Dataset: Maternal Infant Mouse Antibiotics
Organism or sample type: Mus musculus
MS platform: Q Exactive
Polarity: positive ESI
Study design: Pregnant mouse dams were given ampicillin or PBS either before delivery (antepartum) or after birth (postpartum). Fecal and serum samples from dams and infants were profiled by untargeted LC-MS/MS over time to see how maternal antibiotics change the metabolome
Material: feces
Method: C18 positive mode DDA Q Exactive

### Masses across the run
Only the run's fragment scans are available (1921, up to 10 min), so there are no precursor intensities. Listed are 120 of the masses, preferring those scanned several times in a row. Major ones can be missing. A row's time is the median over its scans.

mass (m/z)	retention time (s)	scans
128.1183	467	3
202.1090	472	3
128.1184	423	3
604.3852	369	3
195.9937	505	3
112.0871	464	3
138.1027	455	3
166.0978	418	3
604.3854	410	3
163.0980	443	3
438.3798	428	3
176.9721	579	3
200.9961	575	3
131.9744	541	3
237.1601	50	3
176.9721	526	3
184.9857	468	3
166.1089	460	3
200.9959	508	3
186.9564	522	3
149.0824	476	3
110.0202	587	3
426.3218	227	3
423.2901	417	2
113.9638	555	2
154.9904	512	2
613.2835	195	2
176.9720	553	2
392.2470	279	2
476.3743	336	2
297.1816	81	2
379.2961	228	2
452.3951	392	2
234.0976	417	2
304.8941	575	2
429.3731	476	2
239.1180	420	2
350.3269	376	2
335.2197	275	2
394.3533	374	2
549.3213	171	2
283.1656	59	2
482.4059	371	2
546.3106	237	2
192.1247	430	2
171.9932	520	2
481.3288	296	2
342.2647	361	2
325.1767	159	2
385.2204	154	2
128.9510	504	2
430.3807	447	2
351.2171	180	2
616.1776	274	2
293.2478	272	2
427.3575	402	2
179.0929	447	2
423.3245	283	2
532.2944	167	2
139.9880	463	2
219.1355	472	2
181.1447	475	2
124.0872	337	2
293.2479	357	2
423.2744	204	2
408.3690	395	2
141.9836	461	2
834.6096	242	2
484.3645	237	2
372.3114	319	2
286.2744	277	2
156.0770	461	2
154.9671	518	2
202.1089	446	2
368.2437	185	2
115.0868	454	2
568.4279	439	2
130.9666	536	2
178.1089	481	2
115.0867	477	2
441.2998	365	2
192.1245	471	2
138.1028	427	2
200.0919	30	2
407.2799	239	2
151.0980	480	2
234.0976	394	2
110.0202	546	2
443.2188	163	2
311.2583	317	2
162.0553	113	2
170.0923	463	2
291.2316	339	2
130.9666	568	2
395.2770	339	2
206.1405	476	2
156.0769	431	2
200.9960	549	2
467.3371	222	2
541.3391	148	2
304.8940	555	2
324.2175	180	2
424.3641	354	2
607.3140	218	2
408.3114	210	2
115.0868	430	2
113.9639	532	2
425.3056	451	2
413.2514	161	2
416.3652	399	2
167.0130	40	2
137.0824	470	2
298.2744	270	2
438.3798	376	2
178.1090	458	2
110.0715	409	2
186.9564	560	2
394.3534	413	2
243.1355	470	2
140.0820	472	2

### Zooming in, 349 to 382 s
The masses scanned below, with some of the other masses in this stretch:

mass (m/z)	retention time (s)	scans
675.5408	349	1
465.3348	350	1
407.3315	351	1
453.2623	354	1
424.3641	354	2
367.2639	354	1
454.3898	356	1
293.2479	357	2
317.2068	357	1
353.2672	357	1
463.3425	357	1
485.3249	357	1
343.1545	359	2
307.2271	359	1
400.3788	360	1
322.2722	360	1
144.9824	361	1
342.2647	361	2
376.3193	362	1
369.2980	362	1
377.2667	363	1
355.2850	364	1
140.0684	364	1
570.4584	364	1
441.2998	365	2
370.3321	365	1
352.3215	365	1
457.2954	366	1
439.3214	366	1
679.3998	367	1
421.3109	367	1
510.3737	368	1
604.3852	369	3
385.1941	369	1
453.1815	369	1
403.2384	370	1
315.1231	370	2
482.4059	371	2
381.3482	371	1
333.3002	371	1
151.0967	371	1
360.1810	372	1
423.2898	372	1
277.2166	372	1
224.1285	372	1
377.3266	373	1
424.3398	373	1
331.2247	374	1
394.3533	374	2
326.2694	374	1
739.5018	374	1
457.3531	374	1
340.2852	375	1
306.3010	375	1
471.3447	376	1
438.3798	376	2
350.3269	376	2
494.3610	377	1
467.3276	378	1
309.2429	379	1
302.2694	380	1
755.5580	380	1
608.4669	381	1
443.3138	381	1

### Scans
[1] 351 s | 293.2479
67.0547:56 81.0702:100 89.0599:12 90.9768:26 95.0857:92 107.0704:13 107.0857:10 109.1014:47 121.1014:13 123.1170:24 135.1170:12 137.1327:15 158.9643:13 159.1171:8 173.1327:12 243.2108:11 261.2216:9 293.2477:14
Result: A weak lead: FA 18:3 methyl ester, C19H32O2, [M+H]+. Confidence 0.83.
Annotated peaks:
67.0547 = C5H7+
81.0702 = C6H9+
95.0857 = C7H11+ (C12H22O2 lost)
107.0857 = C8H11+ (C11H22O2 lost)
109.1014 = C8H13+ (C11H20O2 lost)
121.1014 = C9H13+ (C10H20O2 lost)
123.1170 = C9H15+ (C10H18O2 lost)
135.1170 = C10H15+ (C9H18O2 lost)
137.1327 = C10H17+ (C9H16O2 lost)
159.1171 = C12H15+
243.2108 = C18H27+
261.2216 = C18H29O+ (CH4O lost)
293.2477 = C19H33O2+ (precursor)

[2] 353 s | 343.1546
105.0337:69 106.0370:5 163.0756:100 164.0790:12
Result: Tentatively Di(propylene glycol) dibenzoate, CC(COCC(C)OC(=O)c1ccccc1)OC(=O)c1ccccc1 (C20H22O5, [M+H]+). Confidence 0.59.
Annotated peaks:
105.0337 = C7H5O+
163.0756 = C10H11O2+ (C10H12O3 lost)
Chance of each structure for C20H22O5 [M+H]+:
Di(propylene glycol) dibenzoate, CC(COCC(C)OC(=O)c1ccccc1)OC(=O)c1ccccc1 (59%)
2-(2-benzoyloxypropoxy)propyl benzoate, CC(COC(=O)c1ccccc1)OCC(C)OC(=O)c1ccccc1 (11%)
3-(3-benzoyloxypropoxy)propyl benzoate, O=C(OCCCOCCCOC(=O)c1ccccc1)c1ccccc1 (10%)
2-(1-benzoyloxypropan-2-yloxy)propyl benzoate, CC(COC(=O)c1ccccc1)OC(C)COC(=O)c1ccccc1 (9%)
not listed (11%)

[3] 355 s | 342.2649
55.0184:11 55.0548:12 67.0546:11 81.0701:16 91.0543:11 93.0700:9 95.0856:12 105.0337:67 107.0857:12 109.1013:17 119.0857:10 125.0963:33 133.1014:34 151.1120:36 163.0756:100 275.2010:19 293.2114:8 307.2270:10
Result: A weak lead: FA 18:3;O2 methyl ester, C19H32O4, [M+NH4]+. Confidence 0.66.
Annotated peaks:
55.0184 = C3H3O+
55.0548 = C4H7+
67.0546 = C5H7+
81.0701 = C6H9+
91.0543 = C7H7+
93.0700 = C7H9+
95.0856 = C7H11+
105.0337 = C7H5O+
107.0857 = C8H11+
109.1013 = C8H13+
119.0857 = C9H11+
125.0963 = C8H13O+
133.1014 = C10H13+
151.1120 = C10H15O+ (C9H21NO3 lost)
163.0756 = C10H11O2+
275.2010 = C18H27O2+
293.2114 = C18H29O3+
307.2270 = C19H31O3+ (H2O + NH3 lost)

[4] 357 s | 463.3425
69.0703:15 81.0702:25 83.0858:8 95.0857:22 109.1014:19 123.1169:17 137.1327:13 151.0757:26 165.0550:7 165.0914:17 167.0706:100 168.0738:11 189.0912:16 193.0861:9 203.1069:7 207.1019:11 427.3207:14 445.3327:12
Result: The ion is C28H47O5+. Confidence 0.99.
Annotated peaks:
69.0703 = C5H9+
81.0702 = C6H9+
83.0858 = C6H11+
95.0857 = C7H11+
109.1014 = C8H13+
123.1169 = C9H15+
137.1327 = C10H17+
151.0757 = C9H11O2+
165.0550 = C9H9O3+
165.0914 = C10H13O2+
167.0706 = C9H11O3+
189.0912 = C12H13O2+
193.0861 = C11H13O3+
203.1069 = C13H15O2+
207.1019 = C12H15O3+
427.3207 = C28H43O3+ (2 H2O lost)
445.3327 = C28H45O4+ (H2O lost)

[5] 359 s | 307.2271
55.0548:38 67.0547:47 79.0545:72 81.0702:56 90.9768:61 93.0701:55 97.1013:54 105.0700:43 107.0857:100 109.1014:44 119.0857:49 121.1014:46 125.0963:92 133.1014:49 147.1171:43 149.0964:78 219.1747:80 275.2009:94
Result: Comes out with scan 3, and together they fit one molecule, C19H32O4, as [M+NH4]+ there and [M+H-H2O]+ here. The ion is then C19H31O3+.
Annotated peaks:
55.0548 = C4H7+
67.0547 = C5H7+
79.0545 = C6H7+
81.0702 = C6H9+
93.0701 = C7H9+
97.1013 = C7H13+
105.0700 = C8H9+
107.0857 = C8H11+
109.1014 = C8H13+ (C11H18O3 lost)
119.0857 = C9H11+ (C10H20O3 lost)
121.1014 = C9H13+ (C10H18O3 lost)
125.0963 = C8H13O+ (C11H18O2 lost)
133.1014 = C10H13+ (C9H18O3 lost)
147.1171 = C11H15+ (C8H16O3 lost)
149.0964 = C10H13O+ (C9H18O2 lost)
275.2009 = C18H27O2+ (CH4O lost)

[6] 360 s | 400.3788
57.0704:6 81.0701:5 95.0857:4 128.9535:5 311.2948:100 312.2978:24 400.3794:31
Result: The ion is C24H50NO3+. Confidence 0.98.
Annotated peaks:
57.0704 = C4H9+
81.0701 = C6H9+
95.0857 = C7H11+
311.2948 = C20H39O2+ (C4H11NO lost)
400.3794 = C24H50NO3+ (precursor)
Chance of each structure for C24H50NO3 [M]+:
2-hydroxyethyl-dimethyl-(2-octadecanoyloxyethyl)azanium, CCCCCCCCCCCCCCCCCC(=O)OCC[N+](C)(C)CCO (42%)
not listed (58%)

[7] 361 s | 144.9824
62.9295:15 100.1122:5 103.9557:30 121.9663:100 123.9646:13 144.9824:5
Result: Likely inorganic or metal-containing ion. Confidence 0.80.

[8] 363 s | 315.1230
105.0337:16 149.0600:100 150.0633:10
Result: [M+H]+ of C18H18O5, probably Diethylene glycol dibenzoate, O=C(OCCOCCOC(=O)c1ccccc1)c1ccccc1. Confidence 0.84.
Annotated peaks:
105.0337 = C7H5O+ benzoyl
149.0600 = C9H9O2+ (C9H10O3 lost)
Chance of each structure for C18H18O5 [M+H]+:
Diethylene glycol dibenzoate, O=C(OCCOCCOC(=O)c1ccccc1)c1ccccc1 (84%)
not listed (16%)

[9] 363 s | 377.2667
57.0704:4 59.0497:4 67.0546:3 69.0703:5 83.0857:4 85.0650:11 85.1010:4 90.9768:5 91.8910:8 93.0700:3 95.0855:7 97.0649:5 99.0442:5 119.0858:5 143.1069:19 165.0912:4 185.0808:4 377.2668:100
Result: The ion is C21H38NaO4+. Another ion of the same compound would help confirm this. Confidence 0.92.
Annotated peaks:
57.0704 = C4H9+
59.0497 = C3H7O+
67.0546 = C5H7+
69.0703 = C5H9+
83.0857 = C6H11+
85.0650 = C5H9O+
85.1010 = C6H13+
93.0700 = C7H9+
95.0855 = C7H11+
97.0649 = C6H9O+
99.0442 = C5H7O2+
119.0858 = C9H11+
143.1069 = C8H15O2+
165.0912 = C10H13O2+
185.0808 = C9H13O4+ (C12H25Na lost)
377.2668 = C21H38NaO4+ (precursor)

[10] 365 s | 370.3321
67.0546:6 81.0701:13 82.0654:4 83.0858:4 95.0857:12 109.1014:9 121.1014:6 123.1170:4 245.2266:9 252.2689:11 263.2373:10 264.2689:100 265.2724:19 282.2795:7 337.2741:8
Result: Likely formula C22H43NO3 ([M+H]+, ion C22H44NO3+). Confidence 0.99.
Annotated peaks:
67.0546 = C5H7+
81.0701 = C6H9+
82.0654 = C5H8N+
83.0858 = C6H11+
95.0857 = C7H11+
109.1014 = C8H13+
121.1014 = C9H13+
123.1170 = C9H15+
252.2689 = C17H34N+ (C5H10O3 lost)
264.2689 = C18H34N+ (C4H10O3 lost)
282.2795 = C18H36NO+ (C4H8O2 lost)

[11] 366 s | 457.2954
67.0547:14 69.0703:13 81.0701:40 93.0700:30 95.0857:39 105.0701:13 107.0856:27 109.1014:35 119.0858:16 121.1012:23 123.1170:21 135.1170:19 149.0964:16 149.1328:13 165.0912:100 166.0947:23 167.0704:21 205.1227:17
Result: Tentative composition C28H41O5+. A better scan would help confirm this. Confidence 0.76.
Annotated peaks:
67.0547 = C5H7+
69.0703 = C5H9+
81.0701 = C6H9+
93.0700 = C7H9+
95.0857 = C7H11+
105.0701 = C8H9+
107.0856 = C8H11+
109.1014 = C8H13+
119.0858 = C9H11+
121.1012 = C9H13+
123.1170 = C9H15+
135.1170 = C10H15+
149.0964 = C10H13O+
149.1328 = C11H17+
165.0912 = C10H13O2+
167.0704 = C9H11O3+
205.1227 = C13H17O2+

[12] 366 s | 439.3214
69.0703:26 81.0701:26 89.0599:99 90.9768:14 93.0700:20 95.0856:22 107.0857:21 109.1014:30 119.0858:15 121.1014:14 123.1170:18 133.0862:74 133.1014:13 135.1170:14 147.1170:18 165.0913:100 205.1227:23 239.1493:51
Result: Tentative composition C29H43O3+. Confidence 0.83. Class: Prenol lipids.
Annotated peaks:
69.0703 = C5H9+
81.0701 = C6H9+
93.0700 = C7H9+
95.0856 = C7H11+
107.0857 = C8H11+
109.1014 = C8H13+
119.0858 = C9H11+
121.1014 = C9H13+
123.1170 = C9H15+
133.1014 = C10H13+
135.1170 = C10H15+
147.1170 = C11H15+
165.0913 = C10H13O2+
205.1227 = C13H17O2+

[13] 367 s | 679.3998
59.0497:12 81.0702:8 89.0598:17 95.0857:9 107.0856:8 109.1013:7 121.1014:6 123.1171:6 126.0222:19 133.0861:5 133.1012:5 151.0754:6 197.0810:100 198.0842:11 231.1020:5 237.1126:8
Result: Tentative composition C36H59N2O8S+. Confidence 0.52.
Annotated peaks:
59.0497 = C3H7O+
81.0702 = C6H9+
95.0857 = C7H11+
107.0856 = C8H11+
109.1013 = C8H13+
121.1014 = C9H13+
123.1171 = C9H15+
126.0222 = C2H8NO3S+
133.1012 = C10H13+
151.0754 = C9H11O2+
197.0810 = C10H13O4+
231.1020 = C14H15O3+
237.1126 = C13H17O4+

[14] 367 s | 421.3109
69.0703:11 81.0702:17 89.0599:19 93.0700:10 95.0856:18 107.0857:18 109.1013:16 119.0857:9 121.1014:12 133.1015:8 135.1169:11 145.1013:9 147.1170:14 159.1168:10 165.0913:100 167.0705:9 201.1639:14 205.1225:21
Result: Tentative composition C29H41O2+. Confidence 0.76.
Annotated peaks:
69.0703 = C5H9+
81.0702 = C6H9+
93.0700 = C7H9+
95.0856 = C7H11+
107.0857 = C8H11+
109.1013 = C8H13+
119.0857 = C9H11+
121.1014 = C9H13+
133.1015 = C10H13+
135.1169 = C10H15+
145.1013 = C11H13+
147.1170 = C11H15+
159.1168 = C12H15+
165.0913 = C10H13O2+
201.1639 = C15H21+
205.1225 = C13H17O2+
Chance of each structure:
CC(C)=CCCC(C)=CC=CC(C)=CC=CC1(C)CCc2c(C)c(O)c(C)c(C)c2O1 as [M+H]+ (19%)
COc1cc(C)c(OC)c(CC=C(C)CC(O)C=C(C)CCC=C(C)C(O)CC=C(C)C)c1 as [M+H-2H2O]+ (in silico) (5%)
CC(=CCCC(C)=CCCC1(C)CCc2c(C)c(O)c(C)c(C)c2O1)CCC=C(CO)CO as [M+H-2H2O]+ (3%)
not listed (73%)

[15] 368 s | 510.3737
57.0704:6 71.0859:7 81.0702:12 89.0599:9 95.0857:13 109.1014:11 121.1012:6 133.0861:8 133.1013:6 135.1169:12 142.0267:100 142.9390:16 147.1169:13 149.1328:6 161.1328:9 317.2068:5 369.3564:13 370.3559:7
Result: Likely CC(C)CCCC(C)C1CCC2C3CC=C4CC(OP(=O)(O)OCCN)CCC4(C)C3CCC12C or a close isomer (C29H52NO4P, [M+H]+). Confidence 0.80.
Annotated peaks:
57.0704 = C4H9+
71.0859 = C5H11+
81.0702 = C6H9+
95.0857 = C7H11+
109.1014 = C8H13+
121.1012 = C9H13+
133.1013 = C10H13+
135.1169 = C10H15+
142.0267 = C2H9NO4P+
147.1169 = C11H15+
149.1328 = C11H17+
161.1328 = C12H17+
Chance of each structure for C29H52NO4P [M+H]+:
CC(C)CCCC(C)C1CCC2C3CC=C4CC(OP(=O)(O)OCCN)CCC4(C)C3CCC12C (37%)
not listed (63%)

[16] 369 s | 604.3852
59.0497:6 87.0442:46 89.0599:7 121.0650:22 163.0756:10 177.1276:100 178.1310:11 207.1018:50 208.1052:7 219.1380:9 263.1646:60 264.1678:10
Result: [M+NH4]+ of C34H50O8, probably Cc1cc(CCC(=O)OCCOCCOCCOC(=O)CCc2cc(C)c(O)c(C(C)(C)C)c2)cc(C(C)(C)C)c1O. Confidence 0.85.
Annotated peaks:
59.0497 = C3H7O+
87.0442 = C4H7O2+
121.0650 = C8H9O+
163.0756 = C10H11O2+
177.1276 = C12H17O+
207.1018 = C12H15O3+
219.1380 = C14H19O2+
263.1646 = C16H23O3+
Chance of each structure for C34H50O8 [M+NH4]+:
Cc1cc(CCC(=O)OCCOCCOCCOC(=O)CCc2cc(C)c(O)c(C(C)(C)C)c2)cc(C(C)(C)C)c1O (85%)
not listed (15%)

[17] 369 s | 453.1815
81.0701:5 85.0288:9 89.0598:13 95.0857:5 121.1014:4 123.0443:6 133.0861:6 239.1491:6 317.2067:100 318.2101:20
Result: Small ions: 133.0861 C6H13O3+, 123.0443 C7H7O2+, 95.0857 C7H11+, 89.0598 C4H9O2+, 85.0288 C4H5O2+.

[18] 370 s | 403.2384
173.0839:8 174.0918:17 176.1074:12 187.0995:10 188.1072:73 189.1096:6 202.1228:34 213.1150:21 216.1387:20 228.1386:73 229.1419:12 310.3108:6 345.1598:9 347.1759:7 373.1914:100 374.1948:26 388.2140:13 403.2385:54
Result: Ranked ion formulas (unconfirmed): C26H31N2O2+ 0.85. Top candidate: [M+H]+ of C26H30N2O2. If C26H31N2O2+: assigned product ions: 373.1914 C24H25N2O2+, 347.1759 C22H23N2O2+, 345.1598 C22H21N2O2+, 228.1386 C15H18NO+, 216.1387 C14H18NO+, 202.1228 C13H16NO+, 188.1072 C12H14NO+, 176.1074 C11H14NO+, 174.0918 C11H12NO+.

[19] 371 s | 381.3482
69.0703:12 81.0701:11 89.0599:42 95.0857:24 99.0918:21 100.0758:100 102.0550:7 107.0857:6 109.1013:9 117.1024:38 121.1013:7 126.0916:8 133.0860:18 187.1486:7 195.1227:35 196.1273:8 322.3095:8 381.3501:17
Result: Likely formula C23H44N2O2 ([M+H]+, ion C23H45N2O2+). Confidence 0.70.
Annotated peaks:
69.0703 = C5H9+
81.0701 = C6H9+
95.0857 = C7H11+
99.0918 = C5H11N2+
100.0758 = C5H10NO+
102.0550 = C4H8NO2+
107.0857 = C8H11+
109.1013 = C8H13+
117.1024 = C5H13N2O+
121.1013 = C9H13+
126.0916 = C7H12NO+
187.1486 = C14H19+
381.3501 = C23H45N2O2+ (precursor)
Chance of each structure for C23H44N2O2 [M+H]+:
CCCCCCCCC=CCCCCCCCC(=O)NCCCNC(C)=O (in silico) (18%)
not listed (82%)

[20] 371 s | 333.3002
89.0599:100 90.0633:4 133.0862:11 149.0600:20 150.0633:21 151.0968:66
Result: [M+H]+ of C19H40O4; a weak lead is 2-[2-(2-tridecoxyethoxy)ethoxy]ethanol, CCCCCCCCCCCCCOCCOCCOCCO or something close to it. Confidence 0.68.
Annotated peaks:
151.0968 = C6H15O4+ (C13H26 lost)

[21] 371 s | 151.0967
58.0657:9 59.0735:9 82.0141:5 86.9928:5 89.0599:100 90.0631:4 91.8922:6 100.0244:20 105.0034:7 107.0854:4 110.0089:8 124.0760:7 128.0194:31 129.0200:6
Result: The ion is C6H15O4+. May be an in-source fragment. Confidence 0.99.
Annotated peaks:
89.0599 = C4H9O2+ (C2H6O2 lost)

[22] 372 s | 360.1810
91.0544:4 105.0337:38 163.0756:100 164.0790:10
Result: Tentatively Di(propylene glycol) dibenzoate, CC(COCC(C)OC(=O)c1ccccc1)OC(=O)c1ccccc1 (C20H22O5, [M+NH4]+). Confidence 0.62. Class: Benzene and substituted derivatives.
Annotated peaks:
91.0544 = C7H7+
105.0337 = C7H5O+
163.0756 = C10H11O2+ (C10H15NO3 lost)
Chance of each structure for C20H22O5 [M+NH4]+:
Di(propylene glycol) dibenzoate, CC(COCC(C)OC(=O)c1ccccc1)OC(=O)c1ccccc1 (62%)
2-(2-benzoyloxypropoxy)propyl benzoate, CC(COC(=O)c1ccccc1)OCC(C)OC(=O)c1ccccc1 (14%)
2-(1-benzoyloxypropan-2-yloxy)propyl benzoate, CC(COC(=O)c1ccccc1)OC(C)COC(=O)c1ccccc1 (6%)
3-(3-benzoyloxypropoxy)propyl benzoate, O=C(OCCCOCCCOC(=O)c1ccccc1)c1ccccc1 (4%)
not listed (14%)

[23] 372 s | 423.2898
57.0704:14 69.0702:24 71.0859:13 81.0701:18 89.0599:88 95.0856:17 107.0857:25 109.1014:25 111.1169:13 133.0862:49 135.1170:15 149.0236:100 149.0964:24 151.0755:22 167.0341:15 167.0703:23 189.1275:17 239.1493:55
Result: The ion is C28H39O3+. Another ion of the same compound would help confirm this. Confidence 0.93.
Annotated peaks:
57.0704 = C4H9+
69.0702 = C5H9+
71.0859 = C5H11+
81.0701 = C6H9+
95.0856 = C7H11+
107.0857 = C8H11+
109.1014 = C8H13+
111.1169 = C8H15+
135.1170 = C10H15+
149.0236 = C8H5O3+
149.0964 = C10H13O+
151.0755 = C9H11O2+
167.0703 = C9H11O3+
189.1275 = C13H17O+

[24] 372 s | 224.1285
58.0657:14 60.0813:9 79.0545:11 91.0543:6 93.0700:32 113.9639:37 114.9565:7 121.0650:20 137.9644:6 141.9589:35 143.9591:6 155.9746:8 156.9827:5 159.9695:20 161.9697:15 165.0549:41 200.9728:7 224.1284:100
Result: The ion is C12H18NO3+.

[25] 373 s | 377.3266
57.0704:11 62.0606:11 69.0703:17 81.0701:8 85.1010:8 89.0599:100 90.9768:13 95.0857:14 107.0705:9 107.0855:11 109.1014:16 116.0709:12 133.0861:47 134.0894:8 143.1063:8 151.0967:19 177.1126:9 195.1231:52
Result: [M+H]+ of C21H44O5; a weak lead is 2-[2-[2-(2-tridecoxyethoxy)ethoxy]ethoxy]ethanol, CCCCCCCCCCCCCOCCOCCOCCOCCO or something close to it. Confidence 0.56.
Annotated peaks:
57.0704 = C4H9+
69.0703 = C5H9+
81.0701 = C6H9+
85.1010 = C6H13+
95.0857 = C7H11+
107.0705 = C4H11O3+
107.0855 = C8H11+
109.1014 = C8H13+
143.1063 = C8H15O2+
151.0967 = C6H15O4+
195.1231 = C8H19O5+ (C13H26 lost)

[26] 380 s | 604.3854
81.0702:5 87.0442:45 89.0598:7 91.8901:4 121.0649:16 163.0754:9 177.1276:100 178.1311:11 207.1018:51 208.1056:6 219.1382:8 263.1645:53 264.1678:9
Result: [M+NH4]+ of C34H50O8, probably Cc1cc(CCC(=O)OCCOCCOCCOC(=O)CCc2cc(C)c(O)c(C(C)(C)C)c2)cc(C(C)(C)C)c1O. Confidence 0.85. Class: Benzene and substituted derivatives.
Annotated peaks:
81.0702 = C6H9+
87.0442 = C4H7O2+
121.0649 = C8H9O+
163.0754 = C10H11O2+
177.1276 = C12H17O+
207.1018 = C12H15O3+
219.1382 = C14H19O2+
263.1645 = C16H23O3+
Chance of each structure for C34H50O8 [M+NH4]+:
Cc1cc(CCC(=O)OCCOCCOCCOC(=O)CCc2cc(C)c(O)c(C(C)(C)C)c2)cc(C(C)(C)C)c1O (85%)
not listed (15%)

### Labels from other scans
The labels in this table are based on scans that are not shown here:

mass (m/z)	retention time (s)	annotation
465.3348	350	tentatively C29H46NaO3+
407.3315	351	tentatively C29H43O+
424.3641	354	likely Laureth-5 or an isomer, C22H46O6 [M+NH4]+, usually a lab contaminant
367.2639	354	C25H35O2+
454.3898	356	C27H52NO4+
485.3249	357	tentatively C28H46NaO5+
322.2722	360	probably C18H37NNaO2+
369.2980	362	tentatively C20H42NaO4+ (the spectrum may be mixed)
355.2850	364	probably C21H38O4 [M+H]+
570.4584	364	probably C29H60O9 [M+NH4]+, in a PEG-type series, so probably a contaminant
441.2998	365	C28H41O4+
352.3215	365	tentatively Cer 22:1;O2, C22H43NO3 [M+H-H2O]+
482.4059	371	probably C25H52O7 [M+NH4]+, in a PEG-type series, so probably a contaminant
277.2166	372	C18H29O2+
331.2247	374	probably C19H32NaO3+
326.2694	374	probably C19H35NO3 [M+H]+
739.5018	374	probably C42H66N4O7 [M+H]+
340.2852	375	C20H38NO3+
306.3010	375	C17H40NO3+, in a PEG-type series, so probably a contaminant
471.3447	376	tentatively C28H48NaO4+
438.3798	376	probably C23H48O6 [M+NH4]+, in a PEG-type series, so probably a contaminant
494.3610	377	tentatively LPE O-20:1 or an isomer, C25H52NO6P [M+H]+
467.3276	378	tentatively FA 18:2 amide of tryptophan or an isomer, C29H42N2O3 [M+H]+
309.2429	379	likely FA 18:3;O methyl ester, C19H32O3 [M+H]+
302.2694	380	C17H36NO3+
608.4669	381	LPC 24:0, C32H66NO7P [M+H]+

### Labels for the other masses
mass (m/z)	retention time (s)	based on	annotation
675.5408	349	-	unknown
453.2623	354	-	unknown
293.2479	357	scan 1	tentatively FA 18:3 methyl ester, C19H32O2 [M+H]+
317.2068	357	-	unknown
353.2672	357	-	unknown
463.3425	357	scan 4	C28H47O5+
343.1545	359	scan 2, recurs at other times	tentatively Di(propylene glycol) dibenzoate, C20H22O5 [M+H]+, usually a lab contaminant (perhaps background, or a peak's tail)
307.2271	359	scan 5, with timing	probably [M+H-H2O]+ of the molecule that gives 342.2647 (tentatively FA 18:3;O2 methyl ester)
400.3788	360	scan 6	C24H50NO3+
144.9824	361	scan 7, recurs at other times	probably an inorganic or metal-containing ion (perhaps background, or a peak's tail)
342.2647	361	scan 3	tentatively FA 18:3;O2 methyl ester, C19H32O4 [M+NH4]+
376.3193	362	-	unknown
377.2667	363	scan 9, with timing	probably [M+Na]+ of the molecule that gives 355.2850 (C21H38O4)
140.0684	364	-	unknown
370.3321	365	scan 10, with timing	probably [M+H]+ of the molecule that gives 352.3215 (tentatively Cer 22:1;O2)
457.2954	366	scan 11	tentatively C28H41O5+
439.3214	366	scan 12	tentatively C29H43O3+
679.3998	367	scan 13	tentatively C36H59N2O8S+
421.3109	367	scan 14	tentatively C29H41O2+
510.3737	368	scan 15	likely CC(C)CCCC(C)C1CCC2C3CC=C4CC(OP(=O)(O)OCCN)CCC4(C)C3CCC12C or an isomer, C29H52NO4P [M+H]+
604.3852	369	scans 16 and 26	likely Cc1cc(CCC(=O)OCCOCCOCCOC(=O)CCc2cc(C)c(O)c(C(C)(C)C)c2)cc(C(C)(C)C)c1O, C34H50O8 [M+NH4]+, usually a lab contaminant
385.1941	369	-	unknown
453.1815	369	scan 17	unknown
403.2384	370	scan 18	unknown
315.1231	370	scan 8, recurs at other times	likely Diethylene glycol dibenzoate, C18H18O5 [M+H]+, usually a lab contaminant (perhaps background, or a peak's tail)
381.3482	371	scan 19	probably C23H44N2O2 [M+H]+
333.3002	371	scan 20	tentatively 2-[2-(2-tridecoxyethoxy)ethoxy]ethanol or an isomer, C19H40O4 [M+H]+, usually a lab contaminant
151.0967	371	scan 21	C6H15O4+
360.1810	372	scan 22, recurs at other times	tentatively Di(propylene glycol) dibenzoate, C20H22O5 [M+NH4]+, usually a lab contaminant (perhaps background, or a peak's tail)
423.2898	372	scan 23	probably C28H39O3+
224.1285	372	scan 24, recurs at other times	probably C12H18NO3+ (perhaps background, or a peak's tail)
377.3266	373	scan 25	tentatively 2-[2-[2-(2-tridecoxyethoxy)ethoxy]ethoxy]ethanol or an isomer, C21H44O5 [M+H]+, usually a lab contaminant
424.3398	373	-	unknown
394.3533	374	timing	probably [M+NH4]+ of the molecule that gives 377.3266 (C21H44O5), usually a lab contaminant
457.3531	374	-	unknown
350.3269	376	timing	probably [M+NH4]+ of the molecule that gives 333.3002 (tentatively 2-[2-(2-tridecoxyethoxy)ethoxy]ethanol or an isomer), usually a lab contaminant
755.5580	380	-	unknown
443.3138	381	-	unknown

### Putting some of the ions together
- At 361 s, 2 masses probably come from one molecule, tentatively FA 18:3;O2 methyl ester (C19H32O4): 342.2647 [M+NH4]+ and 307.2271 [M+H-H2O]+.
- At 364 s, 2 masses probably come from one molecule, C21H38O4: 355.2850 [M+H]+ and 377.2667 [M+Na]+.
- At 365 s, 2 masses probably come from one molecule, tentatively Cer 22:1;O2 (C22H43NO3): 352.3215 [M+H-H2O]+ and 370.3321 [M+H]+.
- At 371 s, 2 masses probably come from one molecule, tentatively 2-[2-(2-tridecoxyethoxy)ethoxy]ethanol or an isomer (C19H40O4), usually a lab contaminant: 333.3002 [M+H]+ and 350.3269 [M+NH4]+.
- At 373 s, 2 masses probably come from one molecule, tentatively 2-[2-[2-(2-tridecoxyethoxy)ethoxy]ethoxy]ethanol or an isomer (C21H44O5), usually a lab contaminant: 377.3266 [M+H]+ and 394.3533 [M+NH4]+.